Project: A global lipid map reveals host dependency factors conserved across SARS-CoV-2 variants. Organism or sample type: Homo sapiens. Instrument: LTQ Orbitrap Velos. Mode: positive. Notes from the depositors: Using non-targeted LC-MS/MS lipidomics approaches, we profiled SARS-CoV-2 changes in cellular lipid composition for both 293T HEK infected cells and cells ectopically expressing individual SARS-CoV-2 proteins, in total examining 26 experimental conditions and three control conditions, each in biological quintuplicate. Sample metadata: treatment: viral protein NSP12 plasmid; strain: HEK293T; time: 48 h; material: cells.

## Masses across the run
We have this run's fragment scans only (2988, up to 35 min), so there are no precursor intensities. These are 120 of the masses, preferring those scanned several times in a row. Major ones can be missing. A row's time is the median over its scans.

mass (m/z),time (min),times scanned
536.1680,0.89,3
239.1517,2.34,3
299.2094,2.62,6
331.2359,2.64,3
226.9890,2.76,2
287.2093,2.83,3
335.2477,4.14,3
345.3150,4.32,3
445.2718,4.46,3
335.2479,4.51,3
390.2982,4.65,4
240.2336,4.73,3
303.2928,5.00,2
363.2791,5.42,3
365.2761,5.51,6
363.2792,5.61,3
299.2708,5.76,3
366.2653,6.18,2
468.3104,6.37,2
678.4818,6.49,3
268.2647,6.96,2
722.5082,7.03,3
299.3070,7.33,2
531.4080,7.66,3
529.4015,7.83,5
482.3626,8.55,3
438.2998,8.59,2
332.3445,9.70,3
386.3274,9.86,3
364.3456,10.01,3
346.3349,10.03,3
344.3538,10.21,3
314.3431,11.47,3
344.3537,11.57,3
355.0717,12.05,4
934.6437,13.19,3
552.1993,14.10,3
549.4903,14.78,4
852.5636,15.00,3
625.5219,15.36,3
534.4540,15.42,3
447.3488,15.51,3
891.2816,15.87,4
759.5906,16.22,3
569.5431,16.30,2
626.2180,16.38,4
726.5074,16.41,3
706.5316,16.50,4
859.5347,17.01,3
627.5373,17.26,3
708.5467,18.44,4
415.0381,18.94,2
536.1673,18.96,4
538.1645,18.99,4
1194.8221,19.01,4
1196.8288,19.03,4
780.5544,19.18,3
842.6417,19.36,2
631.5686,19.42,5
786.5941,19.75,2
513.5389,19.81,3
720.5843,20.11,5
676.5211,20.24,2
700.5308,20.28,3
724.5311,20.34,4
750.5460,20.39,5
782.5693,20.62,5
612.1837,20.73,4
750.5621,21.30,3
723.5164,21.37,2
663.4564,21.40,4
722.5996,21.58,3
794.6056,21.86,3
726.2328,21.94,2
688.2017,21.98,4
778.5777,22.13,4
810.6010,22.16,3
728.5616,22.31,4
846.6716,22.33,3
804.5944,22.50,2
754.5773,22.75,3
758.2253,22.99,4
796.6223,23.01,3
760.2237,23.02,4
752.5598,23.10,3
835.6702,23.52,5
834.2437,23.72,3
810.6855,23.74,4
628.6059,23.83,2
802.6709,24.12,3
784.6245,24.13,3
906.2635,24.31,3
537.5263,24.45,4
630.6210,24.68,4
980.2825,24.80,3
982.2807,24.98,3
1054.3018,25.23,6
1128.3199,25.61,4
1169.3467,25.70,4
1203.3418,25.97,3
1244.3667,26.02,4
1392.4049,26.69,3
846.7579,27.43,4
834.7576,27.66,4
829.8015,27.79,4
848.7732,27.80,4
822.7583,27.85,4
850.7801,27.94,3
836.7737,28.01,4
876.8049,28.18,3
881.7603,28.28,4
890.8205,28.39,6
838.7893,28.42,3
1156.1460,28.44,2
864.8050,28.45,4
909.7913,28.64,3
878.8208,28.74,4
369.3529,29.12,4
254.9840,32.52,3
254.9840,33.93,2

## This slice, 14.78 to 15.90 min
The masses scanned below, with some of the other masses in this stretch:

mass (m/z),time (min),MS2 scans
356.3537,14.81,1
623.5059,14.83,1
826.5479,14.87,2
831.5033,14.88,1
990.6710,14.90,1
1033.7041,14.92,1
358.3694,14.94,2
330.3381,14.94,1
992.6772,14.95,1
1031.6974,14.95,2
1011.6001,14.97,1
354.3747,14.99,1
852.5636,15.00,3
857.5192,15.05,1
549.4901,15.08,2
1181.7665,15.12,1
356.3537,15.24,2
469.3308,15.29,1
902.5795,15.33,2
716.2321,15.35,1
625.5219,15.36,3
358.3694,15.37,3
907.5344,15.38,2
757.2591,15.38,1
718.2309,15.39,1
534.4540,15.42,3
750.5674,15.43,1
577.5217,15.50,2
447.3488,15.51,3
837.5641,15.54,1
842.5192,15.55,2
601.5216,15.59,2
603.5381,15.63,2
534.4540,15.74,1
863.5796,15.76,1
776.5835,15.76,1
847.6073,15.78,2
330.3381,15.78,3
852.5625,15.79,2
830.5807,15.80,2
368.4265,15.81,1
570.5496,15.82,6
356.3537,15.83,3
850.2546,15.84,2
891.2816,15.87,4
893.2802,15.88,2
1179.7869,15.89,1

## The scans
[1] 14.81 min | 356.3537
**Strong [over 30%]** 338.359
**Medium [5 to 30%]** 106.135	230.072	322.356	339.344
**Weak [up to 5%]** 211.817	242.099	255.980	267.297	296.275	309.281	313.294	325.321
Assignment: The ion is C22H46NO2+. Some main peaks are unassigned, so the spectrum may be mixed.

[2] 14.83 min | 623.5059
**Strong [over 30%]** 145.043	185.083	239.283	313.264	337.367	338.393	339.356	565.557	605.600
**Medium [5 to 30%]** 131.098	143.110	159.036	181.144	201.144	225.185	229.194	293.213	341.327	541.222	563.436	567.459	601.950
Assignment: The ion is C41H67O4+. A better scan would help confirm this. Some main peaks are unassigned, so the spectrum may be mixed.

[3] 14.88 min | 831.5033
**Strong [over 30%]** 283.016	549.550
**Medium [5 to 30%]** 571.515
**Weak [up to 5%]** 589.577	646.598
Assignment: Best ion formula, uncertain: C41H77NaO13P+. A better scan would help confirm this.

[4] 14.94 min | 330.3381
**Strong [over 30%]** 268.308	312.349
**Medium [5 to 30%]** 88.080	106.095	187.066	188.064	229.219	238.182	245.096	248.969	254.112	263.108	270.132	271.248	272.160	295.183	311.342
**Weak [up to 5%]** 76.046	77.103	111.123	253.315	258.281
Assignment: Best ion formula, uncertain: C20H44NO2+. Some main peaks are unassigned, so the spectrum may be mixed.

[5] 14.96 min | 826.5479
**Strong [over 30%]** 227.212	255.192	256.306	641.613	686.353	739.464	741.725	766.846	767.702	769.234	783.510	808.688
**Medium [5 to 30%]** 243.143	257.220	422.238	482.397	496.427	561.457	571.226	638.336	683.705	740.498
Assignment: Best ion formula, uncertain: C41H81NO13P+. This ion alone may not settle the call. Some main peaks are unassigned, so the spectrum may be mixed.

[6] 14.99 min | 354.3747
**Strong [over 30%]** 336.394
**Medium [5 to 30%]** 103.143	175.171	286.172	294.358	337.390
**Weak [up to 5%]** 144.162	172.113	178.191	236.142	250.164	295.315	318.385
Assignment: Best ion formula, uncertain: C23H48NO+. A better scan would help confirm this. Some main peaks are unassigned, so the spectrum may be mixed.

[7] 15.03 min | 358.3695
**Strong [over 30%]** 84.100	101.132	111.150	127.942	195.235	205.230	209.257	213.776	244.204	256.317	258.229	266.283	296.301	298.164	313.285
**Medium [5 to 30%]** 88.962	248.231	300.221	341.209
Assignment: Best ion formula, uncertain: C22H48NO2+. Some main peaks are unassigned, so the spectrum may be mixed.

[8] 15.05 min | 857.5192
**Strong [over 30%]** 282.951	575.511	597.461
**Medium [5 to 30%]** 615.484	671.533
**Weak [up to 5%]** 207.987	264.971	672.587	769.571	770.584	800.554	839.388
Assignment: Best ion formula, uncertain: C43H79NaO13P+. A better scan would help confirm this. Some main peaks are unassigned, so the spectrum may be mixed.

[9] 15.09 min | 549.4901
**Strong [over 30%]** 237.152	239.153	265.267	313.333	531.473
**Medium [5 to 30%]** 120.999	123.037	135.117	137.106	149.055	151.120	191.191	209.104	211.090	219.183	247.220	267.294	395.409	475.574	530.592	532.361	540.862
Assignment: The ion is C35H65O4+. A better scan would help confirm this. Some main peaks are unassigned, so the spectrum may be mixed.

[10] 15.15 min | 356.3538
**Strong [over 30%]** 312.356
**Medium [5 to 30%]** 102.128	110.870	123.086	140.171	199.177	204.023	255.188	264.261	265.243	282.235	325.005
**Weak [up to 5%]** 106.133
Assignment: The ion is C22H46NO2+. Some main peaks are unassigned, so the spectrum may be mixed.

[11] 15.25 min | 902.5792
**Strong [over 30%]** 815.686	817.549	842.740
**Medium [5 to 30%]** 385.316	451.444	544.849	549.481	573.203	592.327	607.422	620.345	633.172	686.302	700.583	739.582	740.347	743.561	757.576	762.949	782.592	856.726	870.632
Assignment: Best ion formula, uncertain: C47H85NO13P+. Some main peaks are unassigned, so the spectrum may be mixed.

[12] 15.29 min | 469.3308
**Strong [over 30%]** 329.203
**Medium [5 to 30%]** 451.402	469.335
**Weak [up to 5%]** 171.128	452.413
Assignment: Best ion formula, uncertain: C28H46NaO4+. A better scan would help confirm this. Some main peaks are unassigned, so the spectrum may be mixed.

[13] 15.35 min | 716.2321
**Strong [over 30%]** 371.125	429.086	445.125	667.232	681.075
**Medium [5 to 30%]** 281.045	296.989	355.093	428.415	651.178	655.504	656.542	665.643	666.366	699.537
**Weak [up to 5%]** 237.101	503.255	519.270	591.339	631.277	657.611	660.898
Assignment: Likely siloxane background ion. A better scan would help confirm this. Estimated probability 0.93.

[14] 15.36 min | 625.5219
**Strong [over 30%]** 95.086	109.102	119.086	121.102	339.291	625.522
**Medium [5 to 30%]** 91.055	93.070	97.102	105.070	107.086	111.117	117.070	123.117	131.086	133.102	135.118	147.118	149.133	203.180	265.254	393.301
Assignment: C41H69O4+; most likely C41H70O5 as [M+H-H2O]+. No structure assigned. Estimated probability 0.98.
Assigned peaks: 91.055: C7H7+; 93.070: C7H9+; 95.086: C7H11+; 97.102: C7H13+; 105.070: C8H9+; 107.086: C8H11+; 109.102: C8H13+; 111.117: C8H15+; 117.070: C9H9+; 119.086: C9H11+; 121.102: C9H13+; 123.117: C9H15+; 131.086: C10H11+; 133.102: C10H13+; 135.118: C10H15+; 147.118: C11H15+; 149.133: C11H17+; 203.180: C15H23+; 265.254: C18H33O+; 339.291: C21H39O3+; 393.301: C24H41O4+; 625.522: C41H69O4+ (precursor)

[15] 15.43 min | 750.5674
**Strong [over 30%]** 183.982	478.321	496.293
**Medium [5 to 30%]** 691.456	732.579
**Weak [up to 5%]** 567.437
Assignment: Best ion formula, uncertain: C40H81NO9P+. A better scan would help confirm this. Some main peaks are unassigned, so the spectrum may be mixed.

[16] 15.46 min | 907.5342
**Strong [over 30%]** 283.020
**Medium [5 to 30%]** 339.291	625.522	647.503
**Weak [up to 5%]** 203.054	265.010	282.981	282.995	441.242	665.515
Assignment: C47H81NaO13P+; most likely C47H81O13P as [M+Na]+. No structure assigned. Estimated probability 0.98.
Assigned peaks: 283.020: C6H13NaO9P+; 339.291: C21H39O3+; 625.522: C41H69O4+

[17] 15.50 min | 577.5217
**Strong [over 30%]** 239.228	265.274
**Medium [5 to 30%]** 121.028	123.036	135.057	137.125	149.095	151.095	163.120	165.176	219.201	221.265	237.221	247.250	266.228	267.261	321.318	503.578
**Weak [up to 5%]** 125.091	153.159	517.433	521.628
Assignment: Best ion formula, uncertain: C37H69O4+. Some main peaks are unassigned, so the spectrum may be mixed.

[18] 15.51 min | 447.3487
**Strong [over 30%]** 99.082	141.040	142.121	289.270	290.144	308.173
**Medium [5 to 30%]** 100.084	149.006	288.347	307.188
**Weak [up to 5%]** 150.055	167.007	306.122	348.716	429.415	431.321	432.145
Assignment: Best ion formula, uncertain: C28H47O4+. A better scan would help confirm this. Some main peaks are unassigned, so the spectrum may be mixed.

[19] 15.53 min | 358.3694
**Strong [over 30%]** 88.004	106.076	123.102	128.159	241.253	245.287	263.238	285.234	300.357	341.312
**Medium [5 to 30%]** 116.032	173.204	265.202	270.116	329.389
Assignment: The ion is C22H48NO2+. Some main peaks are unassigned, so the spectrum may be mixed.

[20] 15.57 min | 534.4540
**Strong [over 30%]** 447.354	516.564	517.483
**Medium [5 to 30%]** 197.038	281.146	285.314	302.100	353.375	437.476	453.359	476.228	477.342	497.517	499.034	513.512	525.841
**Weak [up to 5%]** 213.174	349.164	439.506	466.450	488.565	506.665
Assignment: Best ion formula, uncertain: C33H60NO4+. A better scan would help confirm this. Some main peaks are unassigned, so the spectrum may be mixed.

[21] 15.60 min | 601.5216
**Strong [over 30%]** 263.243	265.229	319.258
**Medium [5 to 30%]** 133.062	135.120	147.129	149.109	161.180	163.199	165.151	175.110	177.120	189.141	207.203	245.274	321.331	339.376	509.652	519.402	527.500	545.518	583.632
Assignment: Best ion formula, uncertain: C39H69O4+. A better scan would help confirm this. Some main peaks are unassigned, so the spectrum may be mixed.

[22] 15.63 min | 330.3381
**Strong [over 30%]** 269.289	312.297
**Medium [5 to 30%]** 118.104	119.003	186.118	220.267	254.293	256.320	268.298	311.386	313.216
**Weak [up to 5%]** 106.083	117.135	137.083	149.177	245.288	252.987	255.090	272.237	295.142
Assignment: Best ion formula, uncertain: C20H44NO2+. Some main peaks are unassigned, so the spectrum may be mixed.

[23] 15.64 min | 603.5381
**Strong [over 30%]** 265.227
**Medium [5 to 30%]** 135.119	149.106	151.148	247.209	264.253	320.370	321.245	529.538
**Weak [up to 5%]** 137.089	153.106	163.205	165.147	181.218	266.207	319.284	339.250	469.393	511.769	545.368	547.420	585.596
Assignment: The ion is C39H71O4+. A better scan would help confirm this. Some main peaks are unassigned, so the spectrum may be mixed.

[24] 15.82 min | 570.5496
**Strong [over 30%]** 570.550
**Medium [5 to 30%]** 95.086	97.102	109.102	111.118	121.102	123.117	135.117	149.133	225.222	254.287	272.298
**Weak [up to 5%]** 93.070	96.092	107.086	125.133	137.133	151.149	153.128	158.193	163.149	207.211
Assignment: Small ions: 163.149 C12H19+, 153.128 C10H17O+, 151.149 C11H19+, 149.133 C11H17+, 137.133 C10H17+, 135.117 C10H15+, 125.133 C9H17+, 123.117 C9H15+, 121.102 C9H13+, 111.118 C8H15+, 109.102 C8H13+, 107.086 C8H11+, 97.102 C7H13+, 95.086 C7H11+, 93.070 C7H9+.

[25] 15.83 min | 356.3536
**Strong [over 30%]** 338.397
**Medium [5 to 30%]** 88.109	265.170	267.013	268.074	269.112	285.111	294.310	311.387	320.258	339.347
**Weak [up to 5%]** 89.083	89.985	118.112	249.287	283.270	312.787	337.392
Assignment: Best ion formula, uncertain: C22H46NO2+. Some main peaks are unassigned, so the spectrum may be mixed.

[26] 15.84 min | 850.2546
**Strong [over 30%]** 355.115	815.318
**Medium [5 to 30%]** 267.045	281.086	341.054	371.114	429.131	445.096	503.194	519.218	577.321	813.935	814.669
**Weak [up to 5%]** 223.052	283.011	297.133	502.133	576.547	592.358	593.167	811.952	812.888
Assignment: Likely siloxane background ion. A better scan would help confirm this. Estimated probability 0.93.

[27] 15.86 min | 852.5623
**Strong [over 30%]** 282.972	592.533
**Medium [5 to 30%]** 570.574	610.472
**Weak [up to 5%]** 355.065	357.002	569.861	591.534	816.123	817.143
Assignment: Best ion formula, uncertain: C43H83NO13P+. A better scan would help confirm this. Estimated probability 0.70.
Assigned peaks: 592.533: C37H70NO4+; 610.472: C35H64NO7+

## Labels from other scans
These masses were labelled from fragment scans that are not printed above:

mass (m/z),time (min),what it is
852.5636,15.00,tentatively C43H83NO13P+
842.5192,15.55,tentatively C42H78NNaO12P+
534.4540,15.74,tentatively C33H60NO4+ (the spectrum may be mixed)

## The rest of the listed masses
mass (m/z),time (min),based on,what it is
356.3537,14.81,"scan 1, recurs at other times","probably C22H46NO2+ (the spectrum may be mixed) (perhaps background, or a peak's tail)"
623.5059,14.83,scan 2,probably C41H67O4+ (the spectrum may be mixed)
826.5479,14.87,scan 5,tentatively C41H81NO13P+ (the spectrum may be mixed)
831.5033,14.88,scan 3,tentatively C41H77NaO13P+
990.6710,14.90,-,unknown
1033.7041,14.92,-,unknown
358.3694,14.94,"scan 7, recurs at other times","tentatively C22H48NO2+ (the spectrum may be mixed) (perhaps background, or a peak's tail)"
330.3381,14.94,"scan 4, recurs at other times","tentatively C20H44NO2+ (the spectrum may be mixed) (perhaps background, or a peak's tail)"
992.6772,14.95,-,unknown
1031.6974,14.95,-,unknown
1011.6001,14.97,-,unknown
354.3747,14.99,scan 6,tentatively C23H48NO+ (the spectrum may be mixed)
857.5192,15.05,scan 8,tentatively C43H79NaO13P+ (the spectrum may be mixed)
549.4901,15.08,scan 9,probably C35H65O4+ (the spectrum may be mixed)
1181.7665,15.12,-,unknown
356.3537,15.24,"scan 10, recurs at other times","probably C22H46NO2+ (the spectrum may be mixed) (perhaps background, or a peak's tail)"
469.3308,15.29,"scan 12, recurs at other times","tentatively C28H46NaO4+ (the spectrum may be mixed) (perhaps background, or a peak's tail)"
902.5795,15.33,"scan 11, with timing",probably [M+NH4]+ of the molecule that gives 907.5344 (C47H81O13P)
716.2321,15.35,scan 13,probably a siloxane background ion
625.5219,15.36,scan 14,probably C41H70O5 [M+H-H2O]+
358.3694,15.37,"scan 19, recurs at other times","probably C22H48NO2+ (the spectrum may be mixed) (perhaps background, or a peak's tail)"
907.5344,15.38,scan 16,probably C47H81O13P [M+Na]+
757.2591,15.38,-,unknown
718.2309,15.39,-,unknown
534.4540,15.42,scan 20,tentatively C33H60NO4+ (the spectrum may be mixed)
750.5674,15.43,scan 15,tentatively C40H81NO9P+ (the spectrum may be mixed)
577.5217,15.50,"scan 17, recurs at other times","tentatively C37H69O4+ (the spectrum may be mixed) (perhaps background, or a peak's tail)"
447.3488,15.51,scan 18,tentatively C28H47O4+ (the spectrum may be mixed)
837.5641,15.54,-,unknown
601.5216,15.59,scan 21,tentatively C39H69O4+ (the spectrum may be mixed)
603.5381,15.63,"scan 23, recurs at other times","probably C39H71O4+ (the spectrum may be mixed) (perhaps background, or a peak's tail)"
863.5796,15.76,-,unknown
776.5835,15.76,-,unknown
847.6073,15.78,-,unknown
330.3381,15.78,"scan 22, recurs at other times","tentatively C20H44NO2+ (the spectrum may be mixed) (perhaps background, or a peak's tail)"
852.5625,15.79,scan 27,tentatively C43H83NO13P+
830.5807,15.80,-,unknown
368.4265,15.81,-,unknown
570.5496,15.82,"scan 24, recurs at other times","unknown (perhaps background, or a peak's tail)"
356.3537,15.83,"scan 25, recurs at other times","tentatively C22H46NO2+ (the spectrum may be mixed) (perhaps background, or a peak's tail)"
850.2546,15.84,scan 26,probably a siloxane background ion
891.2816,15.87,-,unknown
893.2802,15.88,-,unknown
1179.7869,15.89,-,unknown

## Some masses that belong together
- At 15.38 min, 2 masses probably come from one molecule, C47H81O13P: 907.5344 [M+Na]+ and 902.5795 [M+NH4]+.